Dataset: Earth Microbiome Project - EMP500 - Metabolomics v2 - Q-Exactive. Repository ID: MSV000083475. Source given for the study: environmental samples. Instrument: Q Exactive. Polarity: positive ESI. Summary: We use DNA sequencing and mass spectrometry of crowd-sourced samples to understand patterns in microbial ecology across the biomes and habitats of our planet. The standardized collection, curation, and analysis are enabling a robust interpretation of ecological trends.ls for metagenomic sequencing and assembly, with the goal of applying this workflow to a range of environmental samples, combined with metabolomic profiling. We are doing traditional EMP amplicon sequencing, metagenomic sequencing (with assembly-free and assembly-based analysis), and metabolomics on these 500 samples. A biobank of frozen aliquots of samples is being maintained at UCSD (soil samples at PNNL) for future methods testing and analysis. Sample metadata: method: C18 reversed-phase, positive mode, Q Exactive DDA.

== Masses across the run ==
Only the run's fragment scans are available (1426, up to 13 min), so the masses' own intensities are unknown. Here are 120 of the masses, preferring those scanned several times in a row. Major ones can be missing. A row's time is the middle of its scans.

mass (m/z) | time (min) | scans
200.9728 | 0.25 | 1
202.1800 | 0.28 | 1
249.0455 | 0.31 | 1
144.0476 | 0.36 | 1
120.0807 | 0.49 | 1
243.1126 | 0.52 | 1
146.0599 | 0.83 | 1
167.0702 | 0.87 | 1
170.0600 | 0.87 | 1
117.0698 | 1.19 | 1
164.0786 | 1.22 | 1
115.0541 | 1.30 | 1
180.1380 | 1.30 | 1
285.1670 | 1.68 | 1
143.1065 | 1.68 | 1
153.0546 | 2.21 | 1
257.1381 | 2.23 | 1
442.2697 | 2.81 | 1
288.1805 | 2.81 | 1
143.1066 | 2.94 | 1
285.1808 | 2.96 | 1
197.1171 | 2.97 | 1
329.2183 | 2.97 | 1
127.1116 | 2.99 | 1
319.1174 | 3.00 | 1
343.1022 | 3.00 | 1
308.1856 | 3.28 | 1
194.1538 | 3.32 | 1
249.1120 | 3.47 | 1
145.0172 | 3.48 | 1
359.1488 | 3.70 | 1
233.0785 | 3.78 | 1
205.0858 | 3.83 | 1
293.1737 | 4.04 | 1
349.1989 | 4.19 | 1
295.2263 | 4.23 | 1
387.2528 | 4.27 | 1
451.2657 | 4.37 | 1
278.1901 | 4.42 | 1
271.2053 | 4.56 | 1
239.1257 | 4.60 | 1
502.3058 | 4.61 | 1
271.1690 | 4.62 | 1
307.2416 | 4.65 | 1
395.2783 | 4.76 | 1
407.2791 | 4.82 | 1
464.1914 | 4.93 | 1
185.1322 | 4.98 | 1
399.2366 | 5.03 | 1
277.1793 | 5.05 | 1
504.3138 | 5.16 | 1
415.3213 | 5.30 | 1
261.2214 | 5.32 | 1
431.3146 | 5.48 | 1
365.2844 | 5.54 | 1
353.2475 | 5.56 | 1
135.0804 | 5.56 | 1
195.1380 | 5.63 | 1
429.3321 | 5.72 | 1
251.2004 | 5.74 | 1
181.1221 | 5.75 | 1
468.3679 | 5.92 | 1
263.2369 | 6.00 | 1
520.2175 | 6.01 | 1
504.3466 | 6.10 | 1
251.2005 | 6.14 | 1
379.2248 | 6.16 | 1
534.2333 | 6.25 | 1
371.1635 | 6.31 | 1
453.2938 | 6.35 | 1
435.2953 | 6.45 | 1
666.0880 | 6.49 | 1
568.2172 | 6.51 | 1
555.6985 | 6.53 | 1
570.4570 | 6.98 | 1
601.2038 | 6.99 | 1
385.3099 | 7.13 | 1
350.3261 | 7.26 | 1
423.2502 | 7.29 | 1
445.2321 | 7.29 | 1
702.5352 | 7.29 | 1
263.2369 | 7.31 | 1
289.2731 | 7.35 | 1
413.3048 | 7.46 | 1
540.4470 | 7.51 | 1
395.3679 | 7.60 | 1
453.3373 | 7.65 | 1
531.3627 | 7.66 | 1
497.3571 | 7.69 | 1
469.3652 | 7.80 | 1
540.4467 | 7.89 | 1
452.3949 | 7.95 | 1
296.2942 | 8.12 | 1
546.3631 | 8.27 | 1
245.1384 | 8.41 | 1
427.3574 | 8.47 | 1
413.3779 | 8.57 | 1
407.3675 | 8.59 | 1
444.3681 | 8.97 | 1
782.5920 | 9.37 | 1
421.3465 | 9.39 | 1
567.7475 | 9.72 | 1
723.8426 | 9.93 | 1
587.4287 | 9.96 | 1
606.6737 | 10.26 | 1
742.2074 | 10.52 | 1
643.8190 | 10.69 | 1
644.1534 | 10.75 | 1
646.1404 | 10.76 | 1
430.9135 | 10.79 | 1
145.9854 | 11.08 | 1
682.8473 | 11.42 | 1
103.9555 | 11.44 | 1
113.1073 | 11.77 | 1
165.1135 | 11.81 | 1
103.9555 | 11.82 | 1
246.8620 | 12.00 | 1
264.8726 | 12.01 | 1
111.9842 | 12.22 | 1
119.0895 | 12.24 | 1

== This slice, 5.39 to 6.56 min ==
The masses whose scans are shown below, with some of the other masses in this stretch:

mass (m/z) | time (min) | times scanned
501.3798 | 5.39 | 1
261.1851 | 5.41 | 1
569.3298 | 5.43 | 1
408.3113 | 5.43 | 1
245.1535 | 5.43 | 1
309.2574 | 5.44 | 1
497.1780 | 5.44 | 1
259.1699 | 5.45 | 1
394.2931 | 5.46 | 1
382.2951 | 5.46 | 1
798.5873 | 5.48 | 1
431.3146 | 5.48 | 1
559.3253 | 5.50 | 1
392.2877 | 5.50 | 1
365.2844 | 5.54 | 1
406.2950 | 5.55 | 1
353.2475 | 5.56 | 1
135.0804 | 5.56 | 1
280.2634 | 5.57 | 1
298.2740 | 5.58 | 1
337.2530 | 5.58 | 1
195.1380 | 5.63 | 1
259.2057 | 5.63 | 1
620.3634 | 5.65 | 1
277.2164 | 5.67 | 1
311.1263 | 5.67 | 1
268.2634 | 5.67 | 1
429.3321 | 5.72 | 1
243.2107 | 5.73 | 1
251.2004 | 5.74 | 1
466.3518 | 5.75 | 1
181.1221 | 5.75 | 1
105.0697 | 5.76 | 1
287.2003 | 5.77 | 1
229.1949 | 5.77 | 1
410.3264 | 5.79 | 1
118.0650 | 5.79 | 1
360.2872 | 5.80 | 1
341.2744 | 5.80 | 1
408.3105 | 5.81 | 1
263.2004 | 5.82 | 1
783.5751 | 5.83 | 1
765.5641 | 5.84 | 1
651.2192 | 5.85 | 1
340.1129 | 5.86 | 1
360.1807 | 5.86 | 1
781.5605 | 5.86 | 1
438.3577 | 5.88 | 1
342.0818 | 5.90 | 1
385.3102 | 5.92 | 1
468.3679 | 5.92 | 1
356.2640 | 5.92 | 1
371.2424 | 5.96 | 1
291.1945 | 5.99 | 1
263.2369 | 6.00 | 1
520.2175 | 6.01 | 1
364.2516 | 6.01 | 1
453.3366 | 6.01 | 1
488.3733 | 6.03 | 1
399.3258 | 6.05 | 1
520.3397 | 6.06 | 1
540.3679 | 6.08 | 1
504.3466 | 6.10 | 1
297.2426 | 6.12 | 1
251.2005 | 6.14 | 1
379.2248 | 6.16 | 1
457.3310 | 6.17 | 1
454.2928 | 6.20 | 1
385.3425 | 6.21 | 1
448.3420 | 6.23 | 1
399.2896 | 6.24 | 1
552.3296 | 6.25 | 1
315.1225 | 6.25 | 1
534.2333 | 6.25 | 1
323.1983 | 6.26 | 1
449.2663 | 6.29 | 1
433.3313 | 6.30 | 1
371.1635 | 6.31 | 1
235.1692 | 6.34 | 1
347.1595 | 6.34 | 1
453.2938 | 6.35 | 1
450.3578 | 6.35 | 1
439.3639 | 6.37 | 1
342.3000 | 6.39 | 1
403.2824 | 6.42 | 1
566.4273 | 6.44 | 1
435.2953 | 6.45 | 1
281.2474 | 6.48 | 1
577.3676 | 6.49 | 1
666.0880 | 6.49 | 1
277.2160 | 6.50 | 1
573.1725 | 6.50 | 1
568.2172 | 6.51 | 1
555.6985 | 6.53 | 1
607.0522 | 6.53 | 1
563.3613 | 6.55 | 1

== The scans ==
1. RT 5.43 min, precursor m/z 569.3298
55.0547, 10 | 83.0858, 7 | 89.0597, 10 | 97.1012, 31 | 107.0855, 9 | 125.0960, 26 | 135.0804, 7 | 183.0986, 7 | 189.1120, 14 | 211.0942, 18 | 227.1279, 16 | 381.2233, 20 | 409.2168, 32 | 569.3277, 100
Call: By mass alone: 135.0804 C9H11O+, 125.0960 C8H13O+, 107.0855 C8H11+, 97.1012 C7H13+, 89.0597 C4H9O2+, 83.0858 C6H11+, 55.0547 C4H7+. Often a marker: 89.0597 (polyethylene glycol unit); isomers are possible.

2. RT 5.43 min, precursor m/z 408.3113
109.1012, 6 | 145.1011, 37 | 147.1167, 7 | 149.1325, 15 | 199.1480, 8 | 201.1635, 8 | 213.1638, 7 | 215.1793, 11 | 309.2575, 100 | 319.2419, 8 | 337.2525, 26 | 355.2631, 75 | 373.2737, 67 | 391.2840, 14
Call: Formula C24H38O4, ion [M+NH4]+. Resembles 12-Ketolithocholic acid (CC12C(=O)CC3C(CCC4CC(O)CCC43C)C1CCC2C(C)CCC(=O)O) but not peak for peak; possibly an isomer.
Peak formulas, by exact mass:
391.2840 C24H39O4+ (loss of NH3)
373.2737 C24H37O3+ (loss of H2O + NH3)
355.2631 C24H35O2+ (loss of 2 H2O + NH3)
337.2525 C24H33O+
309.2575 C23H33+
215.1793 C16H23+ (loss of C8H19NO4)
213.1638 C16H21+
201.1635 C15H21+
199.1480 C15H19+
149.1325 C11H17+
147.1167 C11H15+
145.1011 C11H13+
109.1012 C8H13+

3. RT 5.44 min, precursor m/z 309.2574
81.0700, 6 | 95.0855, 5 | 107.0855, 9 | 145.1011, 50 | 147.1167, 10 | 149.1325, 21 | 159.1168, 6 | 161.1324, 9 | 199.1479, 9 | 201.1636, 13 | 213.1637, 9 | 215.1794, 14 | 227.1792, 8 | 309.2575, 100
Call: Formula only (level 4): ion C23H33+; adduct uncertain.
Peak formulas, by exact mass:
309.2575 C23H33+ precursor
227.1792 C17H23+ (loss of C6H10)
215.1794 C16H23+ (loss of C7H10)
213.1637 C16H21+ (loss of C7H12)
201.1636 C15H21+ (loss of C8H12)
199.1479 C15H19+ (loss of C8H14)
161.1324 C12H17+ (loss of C11H16)
159.1168 C12H15+ (loss of C11H18)
149.1325 C11H17+ (loss of C12H16)
147.1167 C11H15+ (loss of C12H18)
145.1011 C11H13+ (loss of C12H20)
107.0855 C8H11+
95.0855 C7H11+
81.0700 C6H9+

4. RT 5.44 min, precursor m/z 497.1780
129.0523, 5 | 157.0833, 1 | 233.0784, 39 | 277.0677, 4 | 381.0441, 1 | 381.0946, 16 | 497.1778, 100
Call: Likely formula C25H30O9 ([M+Na]+, ion C25H30NaO9+). (p = 0.89).
Peak formulas, by exact mass:
497.1778 C25H30NaO9+ precursor
381.0946 C19H18NaO7+ (loss of C6H12O2)
277.0677 C12H14NaO6+
233.0784 C11H14NaO4+
129.0523 C4H10NaO3+

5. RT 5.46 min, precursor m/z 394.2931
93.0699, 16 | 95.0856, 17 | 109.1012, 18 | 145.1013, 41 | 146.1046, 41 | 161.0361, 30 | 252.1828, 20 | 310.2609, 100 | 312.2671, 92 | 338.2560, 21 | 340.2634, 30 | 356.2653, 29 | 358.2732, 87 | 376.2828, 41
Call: Precursor loses H2O to 376.2828, 2 H2O to 358.2732. By mass alone: 145.1013 C11H13+, 109.1012 C8H13+, 95.0856 C7H11+, 93.0699 C7H9+.

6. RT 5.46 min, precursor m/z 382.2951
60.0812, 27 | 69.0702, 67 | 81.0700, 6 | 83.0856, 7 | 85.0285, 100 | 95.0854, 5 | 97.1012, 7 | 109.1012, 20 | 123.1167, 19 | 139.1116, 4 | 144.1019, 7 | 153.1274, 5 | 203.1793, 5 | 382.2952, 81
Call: acylcarnitine; CAR 15:2; C22H39NO4; [M+H]+. The chain is known only by its carbons and double bonds.
Peak formulas, by exact mass:
382.2952 C22H40NO4+ precursor
203.1793 C15H23+ (loss of C7H17NO4)
153.1274 C10H17O+
144.1019 C7H14NO2+
139.1116 C9H15O+
123.1167 C9H15+
109.1012 C8H13+
97.1012 C7H13+
95.0854 C7H11+
85.0285 C4H5O2+
83.0856 C6H11+
81.0700 C6H9+
69.0702 C5H9+
60.0812 C3H10N+

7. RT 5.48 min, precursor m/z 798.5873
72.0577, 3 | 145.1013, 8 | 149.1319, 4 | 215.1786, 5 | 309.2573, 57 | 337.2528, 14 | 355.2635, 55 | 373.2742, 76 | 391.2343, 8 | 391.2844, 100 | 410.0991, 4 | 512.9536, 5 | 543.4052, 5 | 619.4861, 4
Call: Appears at about the same time as scan 2, and the two masses fit one molecule, C24H38O4, as [M+NH4]+ there and [2M+NH4]+ here. [2M+NH4]+ of C24H38O4; best candidate, uncertain: 12-Ketolithocholic acid, CC(CCC(=O)O)C1CCC2C3CCC4CC(O)CCC4(C)C3CC(=O)C12C. This ion alone may not settle the call. (p = 0.50).
Peak formulas, by exact mass:
619.4861 C45H63O+
543.4052 C34H55O5+
391.2844 C24H39O4+
373.2742 C24H37O3+
355.2635 C24H35O2+
337.2528 C24H33O+
309.2573 C23H33+
215.1786 C16H23+
149.1319 C11H17+
145.1013 C11H13+

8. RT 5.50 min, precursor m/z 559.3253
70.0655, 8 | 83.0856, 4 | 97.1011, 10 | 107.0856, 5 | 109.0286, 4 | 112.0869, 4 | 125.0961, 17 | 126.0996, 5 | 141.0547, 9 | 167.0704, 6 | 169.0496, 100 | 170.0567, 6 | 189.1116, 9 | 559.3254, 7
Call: By mass alone: 169.0496 C8H9O4+, 167.0704 C9H11O3+, 141.0547 C7H9O3+, 125.0961 C8H13O+, 97.1011 C7H13+, 70.0655 C4H8N+.

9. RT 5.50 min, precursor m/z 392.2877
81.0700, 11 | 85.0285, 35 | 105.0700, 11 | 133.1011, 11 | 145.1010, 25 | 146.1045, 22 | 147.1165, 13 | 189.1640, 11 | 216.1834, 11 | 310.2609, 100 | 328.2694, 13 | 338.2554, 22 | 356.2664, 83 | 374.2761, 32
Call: Precursor loses H2O to 374.2761, 2 H2O to 356.2664, 3 H2O to 338.2554. By mass alone: 147.1165 C11H15+, 145.1010 C11H13+, 133.1011 C10H13+, 105.0700 C8H9+, 85.0285 C4H5O2+, 81.0700 C6H9+.

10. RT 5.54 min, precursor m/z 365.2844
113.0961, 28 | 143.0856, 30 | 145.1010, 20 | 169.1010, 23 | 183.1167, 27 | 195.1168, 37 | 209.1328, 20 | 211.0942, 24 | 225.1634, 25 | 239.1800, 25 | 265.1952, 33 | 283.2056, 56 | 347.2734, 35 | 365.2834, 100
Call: Precursor loses H2O to 347.2734. By mass alone: 169.1010 C13H13+, 145.1010 C11H13+, 143.0856 C11H11+, 113.0961 C7H13O+.

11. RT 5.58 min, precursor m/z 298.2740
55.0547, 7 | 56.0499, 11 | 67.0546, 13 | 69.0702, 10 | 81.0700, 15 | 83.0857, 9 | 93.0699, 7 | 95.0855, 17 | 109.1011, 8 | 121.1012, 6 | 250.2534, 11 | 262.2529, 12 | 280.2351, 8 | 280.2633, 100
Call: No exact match. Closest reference: SPB 17:1;O2 ([M+H]+ 286.2741), shifted by +12.0000 (+C). Ion C18H36NO2+, neutral C18H35NO2. The scaffold is a hypothesis.
Peak formulas, by exact mass:
280.2633 C18H34NO+ (loss of H2O)
262.2529 C18H32N+ (loss of 2 H2O)
250.2534 C17H32N+ (loss of CH4O2)
121.1012 C9H13+
109.1011 C8H13+ (loss of C10H23NO2)
95.0855 C7H11+
93.0699 C7H9+
83.0857 C6H11+
81.0700 C6H9+
69.0702 C5H9+
67.0546 C5H7+
56.0499 C3H6N+
55.0547 C4H7+

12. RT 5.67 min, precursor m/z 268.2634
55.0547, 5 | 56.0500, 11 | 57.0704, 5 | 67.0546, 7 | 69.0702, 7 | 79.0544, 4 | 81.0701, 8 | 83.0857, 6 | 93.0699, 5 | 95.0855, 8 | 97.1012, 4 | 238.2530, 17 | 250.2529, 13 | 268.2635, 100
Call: Ion formula C17H34NO+; adduct and structure open. (p = 1.00).
Peak formulas, by exact mass:
268.2635 C17H34NO+ precursor
250.2529 C17H32N+ (loss of H2O)
238.2530 C16H32N+ (loss of CH2O)
97.1012 C7H13+ (loss of C10H21NO)
95.0855 C7H11+ (loss of C10H23NO)
93.0699 C7H9+
83.0857 C6H11+ (loss of C11H23NO)
81.0701 C6H9+ (loss of C11H25NO)
79.0544 C6H7+
69.0702 C5H9+ (loss of C12H25NO)
67.0546 C5H7+
57.0704 C4H9+
56.0500 C3H6N+
55.0547 C4H7+

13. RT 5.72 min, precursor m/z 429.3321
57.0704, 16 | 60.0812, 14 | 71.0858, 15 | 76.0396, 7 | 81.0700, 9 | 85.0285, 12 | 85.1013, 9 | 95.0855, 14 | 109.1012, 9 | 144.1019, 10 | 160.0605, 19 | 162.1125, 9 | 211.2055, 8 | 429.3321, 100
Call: Likely formula C23H44N2O5 ([M+H]+, ion C23H45N2O5+). (p = 0.92).
Chance of each structure for C23H44N2O5 [M+H]+:
CCCCCCCCCCCCCC(=O)NCC(=O)OC(CC(=O)[O-])C[N+](C)(C)C (in silico) (22%)
other (78%)
Peak formulas, by exact mass:
429.3321 C23H45N2O5+ precursor
211.2055 C14H27O+
162.1125 C7H16NO3+
160.0605 C6H10NO4+
144.1019 C7H14NO2+
109.1012 C8H13+
95.0855 C7H11+
85.1013 C6H13+
85.0285 C4H5O2+
81.0700 C6H9+
76.0396 C2H6NO2+
71.0858 C5H11+
60.0812 C3H10N+
57.0704 C4H9+

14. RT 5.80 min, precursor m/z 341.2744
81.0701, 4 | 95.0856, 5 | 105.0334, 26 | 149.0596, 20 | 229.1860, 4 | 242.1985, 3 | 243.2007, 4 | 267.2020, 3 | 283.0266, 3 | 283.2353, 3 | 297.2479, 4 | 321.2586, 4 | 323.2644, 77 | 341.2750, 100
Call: Precursor loses H2O to 323.2644. By mass alone: 95.0856 C7H11+, 81.0701 C6H9+.

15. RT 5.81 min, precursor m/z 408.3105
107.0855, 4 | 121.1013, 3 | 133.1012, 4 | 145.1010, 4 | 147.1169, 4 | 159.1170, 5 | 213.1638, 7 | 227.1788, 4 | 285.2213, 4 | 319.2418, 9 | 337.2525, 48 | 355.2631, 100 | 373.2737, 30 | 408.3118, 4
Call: [M+NH4]+ of C24H38O4; a weak lead is 7alpha-hydroxy-3-oxo-5beta-cholan-24-oate, CC(CCC(=O)O)C1CCC2C3C(O)CC4CC(=O)CCC4(C)C3CCC12C or something close to it. (p = 0.68).
Peak formulas, by exact mass:
408.3118 C24H42NO4+ precursor
373.2737 C24H37O3+ (loss of H2O + NH3)
355.2631 C24H35O2+ (loss of 2 H2O + NH3)
337.2525 C24H33O+
319.2418 C24H31+
213.1638 C16H21+
159.1170 C12H15+

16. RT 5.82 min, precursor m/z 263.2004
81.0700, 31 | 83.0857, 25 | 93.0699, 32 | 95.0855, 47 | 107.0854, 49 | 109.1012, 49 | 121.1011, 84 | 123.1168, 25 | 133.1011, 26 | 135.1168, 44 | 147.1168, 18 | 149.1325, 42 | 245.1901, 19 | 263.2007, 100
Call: Level 3: related to the [M+H]+ ion of b-Caryophyllene oxide, C=C1CCC2OC2(C)CCC2C1CC2(C)C, with +C2H2O (+42.0106 Da). That gives C17H26O2 ([M+H]+). Most simply an acetyl group added, position undetermined. The formula is firmer than the structure.
Peak formulas, by exact mass:
263.2007 C17H27O2+ precursor
245.1901 C17H25O+ (loss of H2O)
149.1325 C11H17+ (loss of C6H10O2)
147.1168 C11H15+ (loss of C6H12O2)
135.1168 C10H15+ (loss of C7H12O2)
133.1011 C10H13+ (loss of C7H14O2)
123.1168 C9H15+ (loss of C8H12O2)
121.1011 C9H13+ (loss of C8H14O2)
109.1012 C8H13+ (loss of C9H14O2)
107.0854 C8H11+ (loss of C9H16O2)
95.0855 C7H11+ (loss of C10H16O2)
93.0699 C7H9+ (loss of C10H18O2)
83.0857 C6H11+ (loss of C11H16O2)
81.0700 C6H9+ (loss of C11H18O2)

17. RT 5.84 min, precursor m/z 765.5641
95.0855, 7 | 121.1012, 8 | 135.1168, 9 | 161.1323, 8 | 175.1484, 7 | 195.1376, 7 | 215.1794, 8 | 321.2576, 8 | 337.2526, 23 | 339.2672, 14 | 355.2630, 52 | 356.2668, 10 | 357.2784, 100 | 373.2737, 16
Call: Best ion formula, uncertain: C48H77O7+. This ion alone may not settle the call. (p = 0.69).
Peak formulas, by exact mass:
373.2737 C24H37O3+
357.2784 C24H37O2+
355.2630 C24H35O2+
339.2672 C24H35O+
337.2526 C24H33O+
321.2576 C24H33+
215.1794 C16H23+
195.1376 C12H19O2+
175.1484 C13H19+
161.1323 C12H17+
135.1168 C10H15+
121.1012 C9H13+
95.0855 C7H11+

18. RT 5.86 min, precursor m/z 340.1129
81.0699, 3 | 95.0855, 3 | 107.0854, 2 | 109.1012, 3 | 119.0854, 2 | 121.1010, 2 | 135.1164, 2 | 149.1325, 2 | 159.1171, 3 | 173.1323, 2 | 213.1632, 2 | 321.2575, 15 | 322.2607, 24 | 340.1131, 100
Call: By mass alone: 159.1171 C12H15+, 135.1164 C10H15+, 121.1010 C9H13+, 119.0854 C9H11+, 109.1012 C8H13+, 107.0854 C8H11+, 95.0855 C7H11+, 81.0699 C6H9+.

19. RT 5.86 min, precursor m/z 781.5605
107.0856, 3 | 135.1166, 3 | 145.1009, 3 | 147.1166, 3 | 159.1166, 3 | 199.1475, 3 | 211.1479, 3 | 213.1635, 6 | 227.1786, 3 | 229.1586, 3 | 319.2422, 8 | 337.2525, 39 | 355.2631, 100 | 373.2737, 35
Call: Elutes with scan 15, and together they fit one molecule, C24H38O4, as [M+NH4]+ there and [2M+H]+ here. So this ion is probably C48H77O8+.
Peak formulas, by exact mass:
373.2737 C24H37O3+
355.2631 C24H35O2+
337.2525 C24H33O+
319.2422 C24H31+
213.1635 C16H21+

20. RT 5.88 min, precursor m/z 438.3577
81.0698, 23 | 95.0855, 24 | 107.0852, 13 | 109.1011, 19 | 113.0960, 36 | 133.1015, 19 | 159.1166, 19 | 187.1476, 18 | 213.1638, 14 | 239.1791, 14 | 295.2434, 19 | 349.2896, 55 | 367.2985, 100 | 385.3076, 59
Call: [M+NH4]+ of C26H44O4; a weak lead is CCC(=O)CCC(C)C1CCC2C3C(O)CC4CC(O)CCC4(C)C3CC(O)C12C or something close to it. (p = 0.51).
Chance of each structure for C26H44O4 [M+NH4]+:
CCC(=O)CCC(C)C1CCC2C3C(O)CC4CC(O)CCC4(C)C3CC(O)C12C (40%)
CC(C=O)CC(C)C1CCC2C3C(O)C(C)C4CC(O)CCC4(C)C3CC(O)C12C (7%)
CC(=O)CCC(C)C1CCC2C3C(O)CC4(C)CC(O)CCC4(C)C3CC(O)C12C (4%)
CCC(=O)CCC(C)C1CCC2C3CC(O)C4CC(O)CCC4(C)C3CC(O)C12C (4%)
other (45%)
Peak formulas, by exact mass:
367.2985 C26H39O+
349.2896 C26H37+
239.1791 C18H23+
213.1638 C16H21+
187.1476 C14H19+
159.1166 C12H15+
133.1015 C10H13+
113.0960 C7H13O+
109.1011 C8H13+
107.0852 C8H11+
95.0855 C7H11+
81.0698 C6H9+

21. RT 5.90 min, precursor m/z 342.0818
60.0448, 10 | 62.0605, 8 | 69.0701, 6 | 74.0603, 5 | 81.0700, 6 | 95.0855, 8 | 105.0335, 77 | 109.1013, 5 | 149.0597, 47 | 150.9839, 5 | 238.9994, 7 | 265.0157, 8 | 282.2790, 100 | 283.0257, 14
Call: By mass alone: 109.1013 C8H13+, 95.0855 C7H11+, 81.0700 C6H9+, 74.0603 C3H8NO+, 69.0701 C5H9+, 62.0605 C2H8NO+, 60.0448 C2H6NO+.

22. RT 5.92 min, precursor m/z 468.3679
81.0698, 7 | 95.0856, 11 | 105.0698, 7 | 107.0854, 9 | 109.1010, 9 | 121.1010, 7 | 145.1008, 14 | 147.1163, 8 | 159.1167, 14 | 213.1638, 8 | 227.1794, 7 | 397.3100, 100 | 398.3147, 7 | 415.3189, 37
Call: [M+NH4]+ of trihydroxycholestanoic acid (C27H46O5); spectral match. CC(CCCC(C)C1CCC2C3C(O)CC4CC(O)CCC4(C)C3CC(O)C12C)C(=O)O.
Peak formulas, by exact mass:
397.3100 C27H41O2+
227.1794 C17H23+
213.1638 C16H21+
159.1167 C12H15+
147.1163 C11H15+
145.1008 C11H13+
121.1010 C9H13+
109.1010 C8H13+
107.0854 C8H11+
105.0698 C8H9+
95.0856 C7H11+
81.0698 C6H9+

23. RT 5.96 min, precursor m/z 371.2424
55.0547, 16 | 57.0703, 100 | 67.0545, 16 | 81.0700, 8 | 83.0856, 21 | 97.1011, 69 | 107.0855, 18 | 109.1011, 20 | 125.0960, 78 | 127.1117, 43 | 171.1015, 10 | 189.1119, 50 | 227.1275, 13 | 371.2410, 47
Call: Best ion formula, uncertain: C20H35O6+. (p = 0.88).
Peak formulas, by exact mass:
371.2410 C20H35O6+ precursor
227.1275 C12H19O4+ (loss of C8H16O2)
189.1119 C9H17O4+ (loss of C11H18O2)
171.1015 C9H15O3+
127.1117 C8H15O+
125.0960 C8H13O+
109.1011 C8H13+
107.0855 C8H11+
97.1011 C7H13+
83.0856 C6H11+
81.0700 C6H9+
67.0545 C5H7+
57.0703 C4H9+
55.0547 C4H7+

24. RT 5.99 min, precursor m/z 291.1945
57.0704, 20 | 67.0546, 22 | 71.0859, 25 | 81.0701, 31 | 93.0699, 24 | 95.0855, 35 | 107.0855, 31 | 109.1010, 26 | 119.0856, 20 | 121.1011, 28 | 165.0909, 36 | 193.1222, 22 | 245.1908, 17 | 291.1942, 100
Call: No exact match. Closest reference: FA 18:3;O ([M+H]+ 295.2268), shifted by -4.0313 (-H4). Likely C18H26O3, observed as [M+H]+. Most simply four fewer hydrogens (two more double bonds or rings), position undetermined. The scaffold is a hypothesis.
Peak formulas, by exact mass:
291.1942 C18H27O3+ precursor
121.1011 C9H13+ (loss of C9H14O3)
119.0856 C9H11+ (loss of C9H16O3)
109.1010 C8H13+ (loss of C10H14O3)
107.0855 C8H11+ (loss of C10H16O3)
95.0855 C7H11+ (loss of C11H16O3)
93.0699 C7H9+ (loss of C11H18O3)
81.0701 C6H9+
71.0859 C5H11+
67.0546 C5H7+
57.0704 C4H9+

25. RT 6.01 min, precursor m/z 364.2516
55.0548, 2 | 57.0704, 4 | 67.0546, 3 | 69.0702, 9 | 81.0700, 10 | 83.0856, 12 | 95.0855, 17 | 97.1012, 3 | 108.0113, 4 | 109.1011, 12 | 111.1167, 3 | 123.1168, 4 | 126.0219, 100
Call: Neutral formula C18H37NO4S ([M+H]+); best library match Tau-C16:0, SMILES CCCCCCCCCCCCCCCC(=O)NCCS(=O)(=O)O. Branching and double-bond position are not determined by this spectrum.
Peak formulas, by exact mass:
126.0219 C2H8NO3S+
123.1168 C9H15+
109.1011 C8H13+
108.0113 C2H6NO2S+
97.1012 C7H13+
95.0855 C7H11+
83.0856 C6H11+
81.0700 C6H9+
69.0702 C5H9+
67.0546 C5H7+
57.0704 C4H9+
55.0548 C4H7+

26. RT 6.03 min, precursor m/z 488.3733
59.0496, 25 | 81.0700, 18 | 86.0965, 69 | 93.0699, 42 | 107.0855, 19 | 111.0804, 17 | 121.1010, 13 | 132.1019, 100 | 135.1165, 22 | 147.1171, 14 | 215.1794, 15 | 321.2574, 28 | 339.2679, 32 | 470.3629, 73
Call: Ion formula C30H50NO4+; adduct and structure open. (p = 1.00). Class: Steroids and steroid derivatives.
Peak formulas, by exact mass:
470.3629 C30H48NO3+ (loss of H2O)
339.2679 C24H35O+ (loss of C6H15NO3)
215.1794 C16H23+
147.1171 C11H15+
135.1165 C10H15+
132.1019 C6H14NO2+
121.1010 C9H13+
111.0804 C7H11O+
107.0855 C8H11+
93.0699 C7H9+
86.0965 C5H12N+
81.0700 C6H9+
59.0496 C3H7O+

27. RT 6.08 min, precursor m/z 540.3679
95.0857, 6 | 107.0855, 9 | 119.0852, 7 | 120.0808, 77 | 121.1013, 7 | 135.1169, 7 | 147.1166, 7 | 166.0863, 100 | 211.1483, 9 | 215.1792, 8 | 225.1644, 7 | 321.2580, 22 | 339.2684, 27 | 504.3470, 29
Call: [M+H]+, C33H49NO5, CC(CCC(=O)NC(Cc1ccccc1)C(=O)O)C1CCC2C3CCC4CC(O)CCC4(C)C3CC(O)C12C, Phe-DCA [level 2] The spectrum does not separate it from Phenylalanine conjugated chenodeoxycholic acid (CC(CCC(=O)NC(Cc1ccccc1)C(=O)O)C1CCC2C3C(O)CC4CC(O)CCC4(C)C3CCC12C).
Peak formulas, by exact mass:
504.3470 C33H46NO3+ (loss of 2 H2O)
339.2684 C24H35O+
321.2580 C24H33+
225.1644 C17H21+
215.1792 C16H23+
211.1483 C16H19+
166.0863 C9H12NO2+
147.1166 C11H15+
135.1169 C10H15+
121.1013 C9H13+
120.0808 C8H10N+
119.0852 C9H11+
107.0855 C8H11+
95.0857 C7H11+

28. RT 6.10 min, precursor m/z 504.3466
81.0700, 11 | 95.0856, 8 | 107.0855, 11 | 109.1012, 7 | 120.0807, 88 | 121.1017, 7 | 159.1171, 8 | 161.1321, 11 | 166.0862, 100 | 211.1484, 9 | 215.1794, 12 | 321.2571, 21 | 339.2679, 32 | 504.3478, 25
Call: Comes out with scan 27, and together they fit one molecule, C33H49NO5, as [M+H]+ there and [M+H-2H2O]+ here. The ion is then C33H46NO3+.
Peak formulas, by exact mass:
504.3478 C33H46NO3+ precursor
339.2679 C24H35O+ (loss of C9H11NO2)
321.2571 C24H33+ (loss of C9H13NO3)
215.1794 C16H23+
211.1484 C16H19+
166.0862 C9H12NO2+
161.1321 C12H17+
159.1171 C12H15+
121.1017 C9H13+
120.0807 C8H10N+
109.1012 C8H13+
107.0855 C8H11+
95.0856 C7H11+
81.0700 C6H9+

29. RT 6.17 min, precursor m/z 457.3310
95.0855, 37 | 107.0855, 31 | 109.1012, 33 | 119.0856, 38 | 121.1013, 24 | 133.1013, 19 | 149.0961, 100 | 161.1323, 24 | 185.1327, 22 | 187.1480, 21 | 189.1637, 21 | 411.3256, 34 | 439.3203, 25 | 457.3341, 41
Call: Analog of Betulonic acid (C=C(C)C1CCC2(C(=O)O)CCC3(C)C(CCC4C5(C)CCC(=O)C(C)(C)C5CCC43C)C12); mass difference +1.9793, +O -CH2. Ion C29H45O4+, neutral C29H44O4. The link is tentative.
Peak formulas, by exact mass:
457.3341 C29H45O4+ precursor
439.3203 C29H43O3+ (loss of H2O)
411.3256 C28H43O2+ (loss of CH2O2)
189.1637 C14H21+
187.1480 C14H19+
185.1327 C14H17+
161.1323 C12H17+
149.0961 C10H13O+
133.1013 C10H13+
121.1013 C9H13+
119.0856 C9H11+
109.1012 C8H13+
107.0855 C8H11+
95.0855 C7H11+

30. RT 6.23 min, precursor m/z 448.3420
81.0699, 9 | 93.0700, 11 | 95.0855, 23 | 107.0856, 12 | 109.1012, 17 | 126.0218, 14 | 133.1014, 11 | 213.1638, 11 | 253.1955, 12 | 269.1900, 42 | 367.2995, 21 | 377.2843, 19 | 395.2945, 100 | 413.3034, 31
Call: Likely formula C27H42O4 ([M+NH4]+, ion C27H46NO4+). (p = 0.94).
Peak formulas, by exact mass:
413.3034 C27H41O3+ (loss of H2O + NH3)
395.2945 C27H39O2+ (loss of 2 H2O + NH3)
377.2843 C27H37O+
367.2995 C26H39O+
213.1638 C16H21+
133.1014 C10H13+
109.1012 C8H13+
107.0856 C8H11+
95.0855 C7H11+
93.0700 C7H9+
81.0699 C6H9+

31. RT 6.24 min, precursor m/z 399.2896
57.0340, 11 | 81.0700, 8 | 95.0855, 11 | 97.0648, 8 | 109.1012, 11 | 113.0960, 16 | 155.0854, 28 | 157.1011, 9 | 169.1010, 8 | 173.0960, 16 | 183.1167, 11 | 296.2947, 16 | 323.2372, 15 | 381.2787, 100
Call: Ion formula C26H39O3+; adduct and structure open. (p = 0.99).
Peak formulas, by exact mass:
381.2787 C26H37O2+ (loss of H2O)
323.2372 C23H31O+ (loss of C3H8O2)
183.1167 C14H15+
173.0960 C12H13O+
169.1010 C13H13+
157.1011 C12H13+
155.0854 C12H11+
113.0960 C7H13O+
109.1012 C8H13+
97.0648 C6H9O+
95.0855 C7H11+
81.0700 C6H9+
57.0340 C3H5O+

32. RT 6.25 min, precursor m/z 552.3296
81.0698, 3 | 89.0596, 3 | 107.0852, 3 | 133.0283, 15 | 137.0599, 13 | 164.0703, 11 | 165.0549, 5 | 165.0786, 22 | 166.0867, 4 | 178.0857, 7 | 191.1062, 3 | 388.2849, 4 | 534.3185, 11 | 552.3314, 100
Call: Precursor loses H2O to 534.3185. Formula candidates: C26H51NO9P+ 0.81; C31H47NNaO6+ 0.14. Top candidate: [M+H]+ of C26H50NO9P. If C26H51NO9P+: assigned product ions: 534.3185 C26H49NO8P+, 388.2849 C24H38NO3+, 191.1062 C12H15O2+, 178.0857 C10H12NO2+, 166.0867 C9H12NO2+, 165.0549 C9H9O3+, 164.0703 C9H10NO2+, 137.0599 C8H9O2+, 133.0283 C8H5O2+, 107.0852 C8H11+, 89.0596 C4H9O2+, 81.0698 C6H9+.

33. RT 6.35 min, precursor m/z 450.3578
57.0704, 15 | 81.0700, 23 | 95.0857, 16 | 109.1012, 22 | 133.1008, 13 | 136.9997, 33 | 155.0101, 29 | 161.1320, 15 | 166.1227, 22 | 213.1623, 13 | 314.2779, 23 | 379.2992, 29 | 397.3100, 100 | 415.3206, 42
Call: Ion formula C27H48NO4+; adduct and structure open. (p = 0.99).
Peak formulas, by exact mass:
415.3206 C27H43O3+ (loss of H2O + NH3)
397.3100 C27H41O2+ (loss of 2 H2O + NH3)
379.2992 C27H39O+
166.1227 C10H16NO+
161.1320 C12H17+
133.1008 C10H13+
109.1012 C8H13+
95.0857 C7H11+
81.0700 C6H9+
57.0704 C4H9+

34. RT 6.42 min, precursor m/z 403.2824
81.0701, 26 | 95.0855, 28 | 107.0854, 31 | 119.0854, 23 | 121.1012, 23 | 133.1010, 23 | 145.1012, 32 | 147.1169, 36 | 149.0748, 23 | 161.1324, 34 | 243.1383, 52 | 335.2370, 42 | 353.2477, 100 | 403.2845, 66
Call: Ion formula C25H39O4+; adduct and structure open. (p = 0.99).
Chance of each structure:
COC(=O)CCC(C)C1CCC2C3CCC4CC(O)CCC4(C)C3=CC(=O)C12C as [M+H]+ (23%)
COC(=O)CCC(C)C1CCC2C3C(O)CC4CC(O)CCC4(C)C3CC(=O)C12C as [M+H-H2O]+ (6%)
other (71%)
Peak formulas, by exact mass:
403.2845 C25H39O4+ precursor
353.2477 C24H33O2+
335.2370 C24H31O+
243.1383 C16H19O2+ (loss of C9H20O2)
161.1324 C12H17+
147.1169 C11H15+
145.1012 C11H13+
133.1010 C10H13+
121.1012 C9H13+
119.0854 C9H11+
107.0854 C8H11+
95.0855 C7H11+
81.0701 C6H9+

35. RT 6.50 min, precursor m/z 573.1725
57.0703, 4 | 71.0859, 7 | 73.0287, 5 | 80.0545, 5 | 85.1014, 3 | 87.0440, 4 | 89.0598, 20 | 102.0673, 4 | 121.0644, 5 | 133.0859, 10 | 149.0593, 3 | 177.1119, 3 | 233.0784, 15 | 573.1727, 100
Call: Likely formula C30H30O10 ([M+Na]+, ion C30H30NaO10+). This ion alone may not settle the call. (p = 0.92).
Peak formulas, by exact mass:
573.1727 C30H30NaO10+ precursor
233.0784 C11H14NaO4+
177.1119 C8H17O4+
149.0593 C9H9O2+
133.0859 C6H13O3+
121.0644 C8H9O+
89.0598 C4H9O2+
87.0440 C4H7O2+
85.1014 C6H13+
73.0287 C3H5O2+
71.0859 C5H11+
57.0703 C4H9+

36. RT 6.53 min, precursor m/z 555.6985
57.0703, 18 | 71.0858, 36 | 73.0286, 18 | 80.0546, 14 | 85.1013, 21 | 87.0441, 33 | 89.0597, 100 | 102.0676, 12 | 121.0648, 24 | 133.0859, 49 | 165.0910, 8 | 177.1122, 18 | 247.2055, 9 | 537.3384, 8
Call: By mass alone: 165.0910 C10H13O2+, 133.0859 C6H13O3+, 121.0648 C8H9O+, 89.0597 C4H9O2+, 87.0441 C4H7O2+, 85.1013 C6H13+, 73.0286 C3H5O2+, 71.0858 C5H11+, 57.0703 C4H9+. Often a marker: 133.0859 (polyethylene glycol unit), 89.0597 (polyethylene glycol unit); isomers are possible.

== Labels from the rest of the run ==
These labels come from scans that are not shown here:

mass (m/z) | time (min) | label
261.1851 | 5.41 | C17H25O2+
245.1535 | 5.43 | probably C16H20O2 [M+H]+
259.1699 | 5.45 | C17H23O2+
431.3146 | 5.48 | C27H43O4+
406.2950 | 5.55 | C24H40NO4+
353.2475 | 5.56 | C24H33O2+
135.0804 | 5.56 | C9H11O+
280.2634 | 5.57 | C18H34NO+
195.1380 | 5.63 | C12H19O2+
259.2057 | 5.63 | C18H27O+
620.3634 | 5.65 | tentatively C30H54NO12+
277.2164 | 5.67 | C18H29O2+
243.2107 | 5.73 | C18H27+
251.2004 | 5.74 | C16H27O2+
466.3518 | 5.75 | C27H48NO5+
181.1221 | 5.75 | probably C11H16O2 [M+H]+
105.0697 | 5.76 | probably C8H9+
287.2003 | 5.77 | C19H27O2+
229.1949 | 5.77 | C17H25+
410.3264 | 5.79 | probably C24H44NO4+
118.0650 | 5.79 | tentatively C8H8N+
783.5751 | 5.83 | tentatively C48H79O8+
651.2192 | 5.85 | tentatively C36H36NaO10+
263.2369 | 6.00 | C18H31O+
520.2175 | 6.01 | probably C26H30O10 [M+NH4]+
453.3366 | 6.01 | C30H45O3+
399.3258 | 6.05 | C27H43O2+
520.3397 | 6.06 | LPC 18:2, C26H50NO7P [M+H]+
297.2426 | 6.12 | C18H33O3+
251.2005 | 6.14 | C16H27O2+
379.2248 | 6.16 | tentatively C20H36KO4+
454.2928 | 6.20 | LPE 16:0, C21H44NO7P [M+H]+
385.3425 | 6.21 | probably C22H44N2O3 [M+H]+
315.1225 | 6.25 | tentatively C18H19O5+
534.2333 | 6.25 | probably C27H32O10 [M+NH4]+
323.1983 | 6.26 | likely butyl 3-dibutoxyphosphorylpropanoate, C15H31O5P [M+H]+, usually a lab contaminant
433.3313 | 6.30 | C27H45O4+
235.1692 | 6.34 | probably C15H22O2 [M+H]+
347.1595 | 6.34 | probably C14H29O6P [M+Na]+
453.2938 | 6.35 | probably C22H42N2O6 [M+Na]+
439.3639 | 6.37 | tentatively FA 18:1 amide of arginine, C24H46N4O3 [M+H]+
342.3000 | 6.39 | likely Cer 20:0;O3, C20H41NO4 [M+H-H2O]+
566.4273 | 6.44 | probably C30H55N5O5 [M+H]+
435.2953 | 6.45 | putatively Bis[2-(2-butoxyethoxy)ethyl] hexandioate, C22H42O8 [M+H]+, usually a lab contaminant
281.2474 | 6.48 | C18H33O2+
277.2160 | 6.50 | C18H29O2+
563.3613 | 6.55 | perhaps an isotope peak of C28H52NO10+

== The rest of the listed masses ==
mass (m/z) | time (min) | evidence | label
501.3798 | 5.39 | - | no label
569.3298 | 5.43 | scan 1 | no label
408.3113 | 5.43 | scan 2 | tentatively 12-Ketolithocholic acid or an isomer, C24H38O4 [M+NH4]+
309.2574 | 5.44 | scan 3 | C23H33+
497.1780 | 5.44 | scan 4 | probably C25H30O9 [M+Na]+
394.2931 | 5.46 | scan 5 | no label
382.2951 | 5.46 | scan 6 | CAR 15:2, C22H39NO4 [M+H]+
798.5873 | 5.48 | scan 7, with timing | probably [2M+NH4]+ of the molecule that gives 408.3113 (tentatively 12-Ketolithocholic acid or an isomer)
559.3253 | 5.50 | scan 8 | no label
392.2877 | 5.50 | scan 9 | no label
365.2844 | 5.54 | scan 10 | no label
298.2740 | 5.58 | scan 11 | probably C18H35NO2 [M+H]+
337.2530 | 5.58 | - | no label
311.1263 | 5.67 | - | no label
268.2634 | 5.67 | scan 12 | C17H34NO+
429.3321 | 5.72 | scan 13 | probably C23H44N2O5 [M+H]+
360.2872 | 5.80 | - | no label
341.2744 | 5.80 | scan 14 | no label
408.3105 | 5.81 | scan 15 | tentatively 7alpha-hydroxy-3-oxo-5beta-cholan-24-oate or an isomer, C24H38O4 [M+NH4]+
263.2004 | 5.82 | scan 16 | probably C17H26O2 [M+H]+
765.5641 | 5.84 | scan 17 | tentatively C48H77O7+
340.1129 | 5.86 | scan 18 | no label
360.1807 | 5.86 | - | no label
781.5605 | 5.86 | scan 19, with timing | probably [2M+H]+ of the molecule that gives 408.3105 (tentatively 7alpha-hydroxy-3-oxo-5beta-cholan-24-oate or an isomer)
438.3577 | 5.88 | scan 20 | tentatively CCC(=O)CCC(C)C1CCC2C3C(O)CC4CC(O)CCC4(C)C3CC(O)C12C or an isomer, C26H44O4 [M+NH4]+
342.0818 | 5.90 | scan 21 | no label
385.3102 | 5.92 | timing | probably [M+H-2H2O]+ of the molecule that gives 438.3577 (C26H44O4)
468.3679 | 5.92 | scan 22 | putatively trihydroxycholestanoic acid, C27H46O5 [M+NH4]+
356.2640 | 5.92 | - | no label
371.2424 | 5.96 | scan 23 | tentatively C20H35O6+
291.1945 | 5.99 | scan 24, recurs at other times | probably C18H26O3 [M+H]+ (perhaps background, or a peak's tail)
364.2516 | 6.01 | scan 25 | putatively Tau-C16:0 or an isomer, C18H37NO4S [M+H]+
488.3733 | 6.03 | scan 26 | C30H50NO4+
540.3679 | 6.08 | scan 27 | putatively Phe-DCA or an isomer, C33H49NO5 [M+H]+
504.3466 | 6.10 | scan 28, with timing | probably [M+H-2H2O]+ of the molecule that gives 540.3679 (putatively Phe-DCA or an isomer)
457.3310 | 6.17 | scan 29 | C29H45O4+
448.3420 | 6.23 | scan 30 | probably C27H42O4 [M+NH4]+
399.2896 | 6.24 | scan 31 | C26H39O3+
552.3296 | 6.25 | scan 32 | no label
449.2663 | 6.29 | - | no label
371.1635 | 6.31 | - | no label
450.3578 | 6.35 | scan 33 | C27H48NO4+
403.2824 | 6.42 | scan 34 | C25H39O4+
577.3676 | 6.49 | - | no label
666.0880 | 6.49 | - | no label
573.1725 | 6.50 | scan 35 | probably C30H30O10 [M+Na]+
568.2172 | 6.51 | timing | probably [M+NH4]+ of the molecule that gives 573.1725 (C30H30O10)
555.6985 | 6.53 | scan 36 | no label
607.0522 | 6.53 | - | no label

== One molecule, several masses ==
- At 5.43 min, 2 masses probably come from one molecule, tentatively 12-Ketolithocholic acid or an isomer (C24H38O4): 408.3113 [M+NH4]+ and 798.5873 [2M+NH4]+.
- At 5.81 min, 2 masses probably come from one molecule, tentatively 7alpha-hydroxy-3-oxo-5beta-cholan-24-oate or an isomer (C24H38O4): 408.3105 [M+NH4]+ and 781.5605 [2M+H]+.
- At 5.88 min, 2 masses probably come from one molecule, tentatively CCC(=O)CCC(C)C1CCC2C3C(O)CC4CC(O)CCC4(C)C3CC(O)C12C or an isomer (C26H44O4): 438.3577 [M+NH4]+ and 385.3102 [M+H-2H2O]+.
- At 6.08 min, 2 masses probably come from one molecule, putatively Phe-DCA or an isomer (C33H49NO5): 540.3679 [M+H]+ and 504.3466 [M+H-2H2O]+.
- At 6.50 min, 2 masses probably come from one molecule, C30H30O10: 573.1725 [M+Na]+ and 568.2172 [M+NH4]+.